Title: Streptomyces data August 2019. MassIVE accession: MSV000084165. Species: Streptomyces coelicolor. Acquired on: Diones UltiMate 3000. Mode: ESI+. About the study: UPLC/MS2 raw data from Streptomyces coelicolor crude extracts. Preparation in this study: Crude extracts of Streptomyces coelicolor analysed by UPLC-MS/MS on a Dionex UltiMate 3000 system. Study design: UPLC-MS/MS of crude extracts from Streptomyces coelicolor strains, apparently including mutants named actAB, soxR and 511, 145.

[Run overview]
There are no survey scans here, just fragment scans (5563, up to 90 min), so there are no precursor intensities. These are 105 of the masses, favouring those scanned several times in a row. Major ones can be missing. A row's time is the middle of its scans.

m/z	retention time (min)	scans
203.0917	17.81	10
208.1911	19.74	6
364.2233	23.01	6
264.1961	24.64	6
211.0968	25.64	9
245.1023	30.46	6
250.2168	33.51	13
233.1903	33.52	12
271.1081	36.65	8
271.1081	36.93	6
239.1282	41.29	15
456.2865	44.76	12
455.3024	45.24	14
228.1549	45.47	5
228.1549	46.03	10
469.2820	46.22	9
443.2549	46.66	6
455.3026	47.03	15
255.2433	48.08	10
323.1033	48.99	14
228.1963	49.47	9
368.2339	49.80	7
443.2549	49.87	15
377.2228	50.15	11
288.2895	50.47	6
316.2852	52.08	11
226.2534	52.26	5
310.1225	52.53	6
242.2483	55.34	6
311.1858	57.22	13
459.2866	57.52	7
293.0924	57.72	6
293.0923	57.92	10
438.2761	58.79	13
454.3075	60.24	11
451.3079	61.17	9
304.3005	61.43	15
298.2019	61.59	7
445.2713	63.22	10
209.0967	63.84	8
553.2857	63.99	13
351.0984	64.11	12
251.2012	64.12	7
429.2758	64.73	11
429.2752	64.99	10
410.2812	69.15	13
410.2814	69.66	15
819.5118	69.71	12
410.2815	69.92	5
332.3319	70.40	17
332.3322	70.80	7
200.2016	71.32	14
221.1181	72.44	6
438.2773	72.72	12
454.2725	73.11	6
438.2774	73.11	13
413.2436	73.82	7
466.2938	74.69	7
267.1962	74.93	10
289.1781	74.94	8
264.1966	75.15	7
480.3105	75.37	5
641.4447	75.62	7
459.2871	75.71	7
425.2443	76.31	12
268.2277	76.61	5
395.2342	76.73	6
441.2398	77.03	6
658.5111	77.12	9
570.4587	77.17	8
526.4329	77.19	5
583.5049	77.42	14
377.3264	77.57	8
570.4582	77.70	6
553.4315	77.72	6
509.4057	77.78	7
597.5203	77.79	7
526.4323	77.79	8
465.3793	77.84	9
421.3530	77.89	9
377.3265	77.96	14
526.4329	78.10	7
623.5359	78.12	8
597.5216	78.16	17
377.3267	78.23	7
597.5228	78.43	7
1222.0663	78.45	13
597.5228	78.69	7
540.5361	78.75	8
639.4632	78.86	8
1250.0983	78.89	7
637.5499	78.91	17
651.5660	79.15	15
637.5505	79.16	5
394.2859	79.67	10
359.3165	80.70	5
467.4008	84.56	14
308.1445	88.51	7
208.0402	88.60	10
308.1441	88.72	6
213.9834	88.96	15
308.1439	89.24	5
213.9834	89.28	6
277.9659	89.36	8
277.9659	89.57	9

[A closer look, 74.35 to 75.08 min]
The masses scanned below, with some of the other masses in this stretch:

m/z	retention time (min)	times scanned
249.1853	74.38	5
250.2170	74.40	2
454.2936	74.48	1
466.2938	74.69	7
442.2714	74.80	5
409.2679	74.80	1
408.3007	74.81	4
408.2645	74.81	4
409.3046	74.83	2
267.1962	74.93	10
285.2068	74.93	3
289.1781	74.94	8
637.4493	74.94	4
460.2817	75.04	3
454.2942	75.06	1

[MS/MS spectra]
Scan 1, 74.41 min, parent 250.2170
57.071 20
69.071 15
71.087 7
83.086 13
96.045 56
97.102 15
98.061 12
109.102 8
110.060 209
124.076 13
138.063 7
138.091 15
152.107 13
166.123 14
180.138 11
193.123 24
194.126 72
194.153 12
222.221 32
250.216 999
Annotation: Ion C16H28NO+, likely [M+H]+ of C16H27NO; structure open. This scan alone may not settle the call. Estimated probability 0.86.
Assigned peaks: m/z 250.216 C16H28NO+ (precursor); m/z 222.221 C15H28N+ (CO lost); m/z 194.153 C12H20NO+ (C4H8 lost); m/z 180.138 C11H18NO+ (C5H10 lost); m/z 166.123 C10H16NO+ (C6H12 lost); m/z 152.107 C9H14NO+ (C7H14 lost); m/z 138.091 C8H12NO+; m/z 124.076 C7H10NO+; m/z 110.060 C6H8NO+; m/z 98.061 C5H8NO+; m/z 97.102 C7H13+; m/z 96.045 C5H6NO+; m/z 83.086 C6H11+; m/z 69.071 C5H9+; m/z 57.071 C4H9+

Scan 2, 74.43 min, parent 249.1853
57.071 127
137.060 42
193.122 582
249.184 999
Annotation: Likely 3',5'-Bis(tert-butyl)-4'-hydroxyacetophenone, CC(=O)c1cc(C(C)(C)C)c(O)c(C(C)(C)C)c1 (C16H24O2, [M+H]+). Estimated probability 0.76.
Possible structures for C16H24O2 [M+H]+ (probability): 3',5'-Bis(tert-butyl)-4'-hydroxyacetophenone, CC(=O)c1cc(C(C)(C)C)c(O)c(C(C)(C)C)c1, p=0.76; 1-(3,5-ditert-butyl-2-hydroxyphenyl)ethanone, CC(=O)c1cc(C(C)(C)C)cc(C(C)(C)C)c1O, p=0.03; 7-tert-butyl-2,2,8-trimethyl-3,4-dihydrochromen-6-ol, Cc1c2c(cc(O)c1C(C)(C)C)CCC(C)(C)O2, p=0.03; none of these, p=0.18
Assigned peaks: m/z 249.184 C16H25O2+ (precursor); m/z 193.122 C12H17O2+ (*c1cc(C(C)=O)cc(C(C)(C)C)c1O); m/z 137.060 C8H9O2+; m/z 57.071 C4H9+ (*C(C)(C)C)

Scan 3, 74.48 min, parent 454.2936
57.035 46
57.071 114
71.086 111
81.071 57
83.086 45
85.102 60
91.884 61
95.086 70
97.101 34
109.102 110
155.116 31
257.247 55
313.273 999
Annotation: [M+H]+ of LPE 16:0, C21H44NO7P (rule-based lipid annotation).
Assigned peaks: m/z 313.273 C19H37O3+; m/z 257.247 C16H33O2+; m/z 109.102 C8H13+; m/z 95.086 C7H11+; m/z 85.102 C6H13+; m/z 83.086 C6H11+; m/z 81.071 C6H9+; m/z 71.086 C5H11+; m/z 57.071 C4H9+

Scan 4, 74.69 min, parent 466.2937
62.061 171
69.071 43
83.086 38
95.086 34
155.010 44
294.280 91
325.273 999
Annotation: Level 3: LPE 17:1 | C22H44NO7P | [M+H]+. The chain is known only by its carbons and double bonds.
Assigned peaks: m/z 325.273 C20H37O3+; m/z 294.280 C19H36NO+; m/z 155.010 C3H8O5P+; m/z 69.071 C5H9+; m/z 62.061 C2H8NO+

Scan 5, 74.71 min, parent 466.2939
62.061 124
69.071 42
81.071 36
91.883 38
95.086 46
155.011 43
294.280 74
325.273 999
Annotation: lysophosphatidylethanolamine; LPE 17:1; C22H44NO7P; [M+H]+.
Assigned peaks: m/z 325.273 C20H37O3+; m/z 294.280 C19H36NO+; m/z 155.011 C3H8O5P+; m/z 95.086 C7H11+; m/z 69.071 C5H9+; m/z 62.061 C2H8NO+

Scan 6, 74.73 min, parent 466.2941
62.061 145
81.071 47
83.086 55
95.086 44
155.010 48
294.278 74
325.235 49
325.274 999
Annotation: Fragments are those of a lysophosphatidylethanolamine. Mass fits LPE 17:1, C22H44NO7P, as [M+H]+.
Assigned peaks: m/z 325.274 C20H37O3+; m/z 294.278 C19H36NO+; m/z 155.010 C3H8O5P+; m/z 95.086 C7H11+; m/z 83.086 C6H11+; m/z 81.071 C6H9+; m/z 62.061 C2H8NO+

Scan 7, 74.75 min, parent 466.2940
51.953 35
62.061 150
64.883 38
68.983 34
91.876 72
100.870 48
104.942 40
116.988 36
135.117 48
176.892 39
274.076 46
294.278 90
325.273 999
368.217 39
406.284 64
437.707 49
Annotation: [M+H]+ of LPE 17:1, C22H44NO7P (rule-based lipid annotation).
Assigned peaks: m/z 325.273 C20H37O3+; m/z 135.117 C10H15+; m/z 62.061 C2H8NO+

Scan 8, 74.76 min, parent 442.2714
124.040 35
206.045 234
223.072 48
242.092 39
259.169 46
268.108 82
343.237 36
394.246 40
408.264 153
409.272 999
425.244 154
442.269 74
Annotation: Losses from the precursor: NH3 to 425.244. Candidate ion formulas, none certain: C25H36N3O4+ 0.87. Top candidate: [M+H]+ of C25H35N3O4. If C25H36N3O4+: peaks explained: 425.244 C25H33N2O4+, 268.108 C15H14N3O2+, 259.169 C17H23O2+, 223.072 C10H11N2O4+, 206.045 C10H8NO4+.

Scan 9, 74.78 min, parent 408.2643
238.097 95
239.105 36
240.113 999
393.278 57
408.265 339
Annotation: Candidate ion formulas, none certain: C25H34N3O2+ 0.62. Top candidate: [M+H]+ of C25H33N3O2. If C25H34N3O2+: fragments: 240.113 C14H14N3O+, 238.097 C14H12N3O+.

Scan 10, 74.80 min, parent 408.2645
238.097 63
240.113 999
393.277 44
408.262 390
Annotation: The ion is best explained as C25H34N3O2+.
Assigned peaks: m/z 408.262 C25H34N3O2+ (precursor); m/z 240.113 C14H14N3O+; m/z 238.097 C14H12N3O+

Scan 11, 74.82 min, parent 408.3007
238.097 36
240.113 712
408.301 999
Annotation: Candidate ion formulas, none certain: C26H38N3O+ 0.34.

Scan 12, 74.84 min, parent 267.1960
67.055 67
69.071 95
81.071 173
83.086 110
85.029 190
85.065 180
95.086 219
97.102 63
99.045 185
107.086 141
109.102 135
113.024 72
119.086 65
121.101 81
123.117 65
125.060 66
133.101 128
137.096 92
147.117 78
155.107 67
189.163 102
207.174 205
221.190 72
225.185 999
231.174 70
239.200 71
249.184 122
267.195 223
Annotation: Ion formula probably C16H27O3+. Estimated probability 0.81.
Assigned peaks: m/z 267.195 C16H27O3+ (precursor); m/z 249.184 C16H25O2+ (H2O lost); m/z 231.174 C16H23O+ (2 H2O lost); m/z 225.185 C14H25O2+ (C2H2O lost); m/z 221.190 C15H25O+ (CH2O2 lost); m/z 207.174 C14H23O+ (C2H4O2 lost); m/z 189.163 C14H21+ (C2H6O3 lost); m/z 155.107 C9H15O2+; m/z 147.117 C11H15+; m/z 137.096 C9H13O+; m/z 133.101 C10H13+; m/z 125.060 C7H9O2+; m/z 123.117 C9H15+; m/z 121.101 C9H13+; m/z 119.086 C9H11+; m/z 113.024 C5H5O3+; m/z 109.102 C8H13+; m/z 107.086 C8H11+; m/z 99.045 C5H7O2+; m/z 97.102 C7H13+; m/z 95.086 C7H11+; m/z 85.065 C5H9O+; m/z 85.029 C4H5O2+; m/z 83.086 C6H11+; m/z 81.071 C6H9+; m/z 69.071 C5H9+; m/z 67.055 C5H7+

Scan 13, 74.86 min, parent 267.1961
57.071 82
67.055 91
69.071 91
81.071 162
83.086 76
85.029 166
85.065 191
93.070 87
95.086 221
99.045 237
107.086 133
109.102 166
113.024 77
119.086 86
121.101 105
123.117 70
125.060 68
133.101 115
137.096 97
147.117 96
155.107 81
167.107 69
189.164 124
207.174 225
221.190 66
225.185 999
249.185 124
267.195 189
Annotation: Ion formula probably C16H27O3+. Estimated probability 0.81.
Assigned peaks: m/z 267.195 C16H27O3+ (precursor); m/z 249.185 C16H25O2+ (H2O lost); m/z 225.185 C14H25O2+ (C2H2O lost); m/z 221.190 C15H25O+ (CH2O2 lost); m/z 207.174 C14H23O+ (C2H4O2 lost); m/z 189.164 C14H21+ (C2H6O3 lost); m/z 167.107 C10H15O2+; m/z 155.107 C9H15O2+; m/z 147.117 C11H15+; m/z 137.096 C9H13O+; m/z 133.101 C10H13+; m/z 125.060 C7H9O2+; m/z 123.117 C9H15+; m/z 121.101 C9H13+; m/z 119.086 C9H11+; m/z 113.024 C5H5O3+; m/z 109.102 C8H13+; m/z 107.086 C8H11+; m/z 99.045 C5H7O2+; m/z 95.086 C7H11+; m/z 93.070 C7H9+; m/z 85.065 C5H9O+; m/z 85.029 C4H5O2+; m/z 83.086 C6H11+; m/z 81.071 C6H9+; m/z 69.071 C5H9+; m/z 67.055 C5H7+; m/z 57.071 C4H9+

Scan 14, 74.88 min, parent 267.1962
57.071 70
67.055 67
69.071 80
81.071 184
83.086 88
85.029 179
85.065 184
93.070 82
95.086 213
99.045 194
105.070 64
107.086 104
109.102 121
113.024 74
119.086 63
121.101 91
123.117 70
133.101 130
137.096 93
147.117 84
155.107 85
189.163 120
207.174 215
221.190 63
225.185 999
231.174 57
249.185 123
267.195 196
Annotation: Ion formula probably C16H27O3+. Estimated probability 0.81.
Assigned peaks: m/z 267.195 C16H27O3+ (precursor); m/z 249.185 C16H25O2+ (H2O lost); m/z 231.174 C16H23O+ (2 H2O lost); m/z 225.185 C14H25O2+ (C2H2O lost); m/z 221.190 C15H25O+ (CH2O2 lost); m/z 207.174 C14H23O+ (C2H4O2 lost); m/z 189.163 C14H21+ (C2H6O3 lost); m/z 155.107 C9H15O2+; m/z 147.117 C11H15+; m/z 137.096 C9H13O+; m/z 133.101 C10H13+; m/z 123.117 C9H15+; m/z 121.101 C9H13+; m/z 119.086 C9H11+; m/z 113.024 C5H5O3+; m/z 109.102 C8H13+; m/z 107.086 C8H11+; m/z 105.070 C8H9+; m/z 99.045 C5H7O2+; m/z 95.086 C7H11+; m/z 93.070 C7H9+; m/z 85.065 C5H9O+; m/z 85.029 C4H5O2+; m/z 83.086 C6H11+; m/z 81.071 C6H9+; m/z 69.071 C5H9+; m/z 67.055 C5H7+; m/z 57.071 C4H9+

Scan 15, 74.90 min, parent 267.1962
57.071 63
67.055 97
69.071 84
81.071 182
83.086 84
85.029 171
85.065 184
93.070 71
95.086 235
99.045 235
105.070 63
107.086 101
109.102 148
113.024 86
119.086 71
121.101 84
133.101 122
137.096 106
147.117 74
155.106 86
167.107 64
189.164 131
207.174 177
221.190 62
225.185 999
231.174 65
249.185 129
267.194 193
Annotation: Ion formula probably C16H27O3+. Estimated probability 0.81.
Assigned peaks: m/z 267.194 C16H27O3+ (precursor); m/z 249.185 C16H25O2+ (H2O lost); m/z 231.174 C16H23O+ (2 H2O lost); m/z 225.185 C14H25O2+ (C2H2O lost); m/z 221.190 C15H25O+ (CH2O2 lost); m/z 207.174 C14H23O+ (C2H4O2 lost); m/z 189.164 C14H21+ (C2H6O3 lost); m/z 167.107 C10H15O2+; m/z 155.106 C9H15O2+; m/z 147.117 C11H15+; m/z 137.096 C9H13O+; m/z 133.101 C10H13+; m/z 121.101 C9H13+; m/z 119.086 C9H11+; m/z 113.024 C5H5O3+; m/z 109.102 C8H13+; m/z 107.086 C8H11+; m/z 105.070 C8H9+; m/z 99.045 C5H7O2+; m/z 95.086 C7H11+; m/z 93.070 C7H9+; m/z 85.065 C5H9O+; m/z 85.029 C4H5O2+; m/z 83.086 C6H11+; m/z 81.071 C6H9+; m/z 69.071 C5H9+; m/z 67.055 C5H7+; m/z 57.071 C4H9+

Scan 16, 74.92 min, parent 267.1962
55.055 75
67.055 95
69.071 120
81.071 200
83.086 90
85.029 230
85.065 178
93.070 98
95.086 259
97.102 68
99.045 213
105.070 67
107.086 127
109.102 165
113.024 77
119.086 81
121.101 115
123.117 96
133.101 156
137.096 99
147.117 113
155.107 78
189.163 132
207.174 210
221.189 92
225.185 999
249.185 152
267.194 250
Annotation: Ion formula probably C16H27O3+. Estimated probability 0.81.
Assigned peaks: m/z 267.194 C16H27O3+ (precursor); m/z 249.185 C16H25O2+ (H2O lost); m/z 225.185 C14H25O2+ (C2H2O lost); m/z 207.174 C14H23O+ (C2H4O2 lost); m/z 189.163 C14H21+ (C2H6O3 lost); m/z 155.107 C9H15O2+; m/z 147.117 C11H15+; m/z 137.096 C9H13O+; m/z 133.101 C10H13+; m/z 123.117 C9H15+; m/z 121.101 C9H13+; m/z 119.086 C9H11+; m/z 113.024 C5H5O3+; m/z 109.102 C8H13+; m/z 107.086 C8H11+; m/z 105.070 C8H9+; m/z 99.045 C5H7O2+; m/z 97.102 C7H13+; m/z 95.086 C7H11+; m/z 93.070 C7H9+; m/z 85.065 C5H9O+; m/z 85.029 C4H5O2+; m/z 83.086 C6H11+; m/z 81.071 C6H9+; m/z 69.071 C5H9+; m/z 67.055 C5H7+; m/z 55.055 C4H7+

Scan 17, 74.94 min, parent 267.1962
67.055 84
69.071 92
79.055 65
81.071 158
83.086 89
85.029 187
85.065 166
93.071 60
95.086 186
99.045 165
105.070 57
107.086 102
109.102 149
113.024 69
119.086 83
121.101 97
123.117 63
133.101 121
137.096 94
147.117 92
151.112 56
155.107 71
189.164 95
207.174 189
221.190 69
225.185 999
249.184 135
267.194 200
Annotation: Ion formula probably C16H27O3+. Estimated probability 0.81.
Assigned peaks: m/z 267.194 C16H27O3+ (precursor); m/z 249.184 C16H25O2+ (H2O lost); m/z 225.185 C14H25O2+ (C2H2O lost); m/z 221.190 C15H25O+ (CH2O2 lost); m/z 207.174 C14H23O+ (C2H4O2 lost); m/z 189.164 C14H21+ (C2H6O3 lost); m/z 155.107 C9H15O2+; m/z 151.112 C10H15O+; m/z 147.117 C11H15+; m/z 137.096 C9H13O+; m/z 133.101 C10H13+; m/z 123.117 C9H15+; m/z 121.101 C9H13+; m/z 119.086 C9H11+; m/z 113.024 C5H5O3+; m/z 109.102 C8H13+; m/z 107.086 C8H11+; m/z 105.070 C8H9+; m/z 99.045 C5H7O2+; m/z 95.086 C7H11+; m/z 93.071 C7H9+; m/z 85.065 C5H9O+; m/z 85.029 C4H5O2+; m/z 83.086 C6H11+; m/z 81.071 C6H9+; m/z 79.055 C6H7+; m/z 69.071 C5H9+; m/z 67.055 C5H7+

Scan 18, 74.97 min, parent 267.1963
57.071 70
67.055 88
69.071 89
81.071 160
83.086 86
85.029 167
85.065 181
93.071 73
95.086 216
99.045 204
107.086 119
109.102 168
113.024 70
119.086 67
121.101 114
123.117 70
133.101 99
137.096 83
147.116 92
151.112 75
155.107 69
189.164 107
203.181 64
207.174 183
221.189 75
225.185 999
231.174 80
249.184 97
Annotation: Ion formula probably C16H27O3+. Estimated probability 0.81.
Assigned peaks: m/z 249.184 C16H25O2+ (H2O lost); m/z 231.174 C16H23O+ (2 H2O lost); m/z 225.185 C14H25O2+ (C2H2O lost); m/z 207.174 C14H23O+ (C2H4O2 lost); m/z 203.181 C15H23+ (CH2O2 + H2O lost); m/z 189.164 C14H21+ (C2H6O3 lost); m/z 155.107 C9H15O2+; m/z 151.112 C10H15O+; m/z 147.116 C11H15+; m/z 137.096 C9H13O+; m/z 133.101 C10H13+; m/z 123.117 C9H15+; m/z 121.101 C9H13+; m/z 119.086 C9H11+; m/z 113.024 C5H5O3+; m/z 109.102 C8H13+; m/z 107.086 C8H11+; m/z 99.045 C5H7O2+; m/z 95.086 C7H11+; m/z 93.071 C7H9+; m/z 85.065 C5H9O+; m/z 85.029 C4H5O2+; m/z 83.086 C6H11+; m/z 81.071 C6H9+; m/z 69.071 C5H9+; m/z 67.055 C5H7+

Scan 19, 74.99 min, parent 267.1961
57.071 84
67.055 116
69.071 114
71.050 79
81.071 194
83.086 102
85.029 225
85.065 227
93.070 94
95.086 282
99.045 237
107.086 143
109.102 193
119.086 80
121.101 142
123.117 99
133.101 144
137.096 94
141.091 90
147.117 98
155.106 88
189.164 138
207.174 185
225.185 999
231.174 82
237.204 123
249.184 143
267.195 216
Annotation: Ion formula probably C16H27O3+. Estimated probability 0.81.
Assigned peaks: m/z 267.195 C16H27O3+ (precursor); m/z 249.184 C16H25O2+ (H2O lost); m/z 231.174 C16H23O+ (2 H2O lost); m/z 225.185 C14H25O2+ (C2H2O lost); m/z 207.174 C14H23O+ (C2H4O2 lost); m/z 189.164 C14H21+ (C2H6O3 lost); m/z 155.106 C9H15O2+; m/z 147.117 C11H15+; m/z 141.091 C8H13O2+; m/z 137.096 C9H13O+; m/z 133.101 C10H13+; m/z 123.117 C9H15+; m/z 121.101 C9H13+; m/z 119.086 C9H11+; m/z 109.102 C8H13+; m/z 107.086 C8H11+; m/z 99.045 C5H7O2+; m/z 95.086 C7H11+; m/z 93.070 C7H9+; m/z 85.065 C5H9O+; m/z 85.029 C4H5O2+; m/z 83.086 C6H11+; m/z 81.071 C6H9+; m/z 71.050 C4H7O+; m/z 69.071 C5H9+; m/z 67.055 C5H7+; m/z 57.071 C4H9+

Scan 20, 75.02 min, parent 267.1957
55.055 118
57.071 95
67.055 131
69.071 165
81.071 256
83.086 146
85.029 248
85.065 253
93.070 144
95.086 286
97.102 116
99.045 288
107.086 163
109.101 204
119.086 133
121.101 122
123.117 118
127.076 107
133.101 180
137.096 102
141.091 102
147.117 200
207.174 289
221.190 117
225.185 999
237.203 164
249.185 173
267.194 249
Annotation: Ion formula probably C16H27O3+. Estimated probability 0.81.
Assigned peaks: m/z 267.194 C16H27O3+ (precursor); m/z 249.185 C16H25O2+ (H2O lost); m/z 225.185 C14H25O2+ (C2H2O lost); m/z 221.190 C15H25O+ (CH2O2 lost); m/z 207.174 C14H23O+ (C2H4O2 lost); m/z 147.117 C11H15+; m/z 141.091 C8H13O2+; m/z 137.096 C9H13O+; m/z 133.101 C10H13+; m/z 127.076 C7H11O2+; m/z 123.117 C9H15+; m/z 121.101 C9H13+; m/z 119.086 C9H11+; m/z 109.101 C8H13+; m/z 107.086 C8H11+; m/z 99.045 C5H7O2+; m/z 97.102 C7H13+; m/z 95.086 C7H11+; m/z 93.070 C7H9+; m/z 85.065 C5H9O+; m/z 85.029 C4H5O2+; m/z 83.086 C6H11+; m/z 81.071 C6H9+; m/z 69.071 C5H9+; m/z 67.055 C5H7+; m/z 57.071 C4H9+; m/z 55.055 C4H7+

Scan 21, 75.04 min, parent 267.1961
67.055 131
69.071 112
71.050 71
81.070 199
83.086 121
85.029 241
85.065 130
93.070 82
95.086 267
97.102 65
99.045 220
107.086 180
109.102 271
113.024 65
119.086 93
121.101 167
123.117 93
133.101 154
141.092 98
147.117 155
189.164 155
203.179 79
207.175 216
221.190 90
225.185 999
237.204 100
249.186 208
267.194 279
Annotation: Ion formula probably C16H27O3+. Estimated probability 0.81.
Assigned peaks: m/z 267.194 C16H27O3+ (precursor); m/z 249.186 C16H25O2+ (H2O lost); m/z 225.185 C14H25O2+ (C2H2O lost); m/z 221.190 C15H25O+ (CH2O2 lost); m/z 207.175 C14H23O+ (C2H4O2 lost); m/z 203.179 C15H23+ (CH2O2 + H2O lost); m/z 189.164 C14H21+ (C2H6O3 lost); m/z 147.117 C11H15+; m/z 141.092 C8H13O2+; m/z 133.101 C10H13+; m/z 123.117 C9H15+; m/z 121.101 C9H13+; m/z 119.086 C9H11+; m/z 113.024 C5H5O3+; m/z 109.102 C8H13+; m/z 107.086 C8H11+; m/z 99.045 C5H7O2+; m/z 97.102 C7H13+; m/z 95.086 C7H11+; m/z 93.070 C7H9+; m/z 85.065 C5H9O+; m/z 85.029 C4H5O2+; m/z 83.086 C6H11+; m/z 81.070 C6H9+; m/z 71.050 C4H7O+; m/z 69.071 C5H9+; m/z 67.055 C5H7+

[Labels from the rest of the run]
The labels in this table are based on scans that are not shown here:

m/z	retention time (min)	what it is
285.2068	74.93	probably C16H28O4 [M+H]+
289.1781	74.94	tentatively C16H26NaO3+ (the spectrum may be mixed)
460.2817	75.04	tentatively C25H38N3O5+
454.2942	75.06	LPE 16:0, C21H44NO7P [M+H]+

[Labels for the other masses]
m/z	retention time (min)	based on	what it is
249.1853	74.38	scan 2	likely 3',5'-Bis(tert-butyl)-4'-hydroxyacetophenone, C16H24O2 [M+H]+, usually a lab contaminant
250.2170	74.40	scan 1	probably C16H27NO [M+H]+
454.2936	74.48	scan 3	LPE 16:0, C21H44NO7P [M+H]+
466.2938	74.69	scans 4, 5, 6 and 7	LPE 17:1, C22H44NO7P [M+H]+
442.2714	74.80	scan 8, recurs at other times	unassigned (perhaps background, or a peak's tail)
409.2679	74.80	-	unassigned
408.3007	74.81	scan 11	unassigned
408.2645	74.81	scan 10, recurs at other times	C25H34N3O2+ (perhaps background, or a peak's tail)
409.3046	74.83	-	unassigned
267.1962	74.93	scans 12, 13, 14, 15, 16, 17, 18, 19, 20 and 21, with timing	probably [M+H-H2O]+ of the molecule that gives 285.2068 (C16H28O4)
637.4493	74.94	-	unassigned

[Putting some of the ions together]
- At 74.93 min, 2 masses probably come from one molecule, C16H28O4: 285.2068 [M+H]+ and 267.1962 [M+H-H2O]+.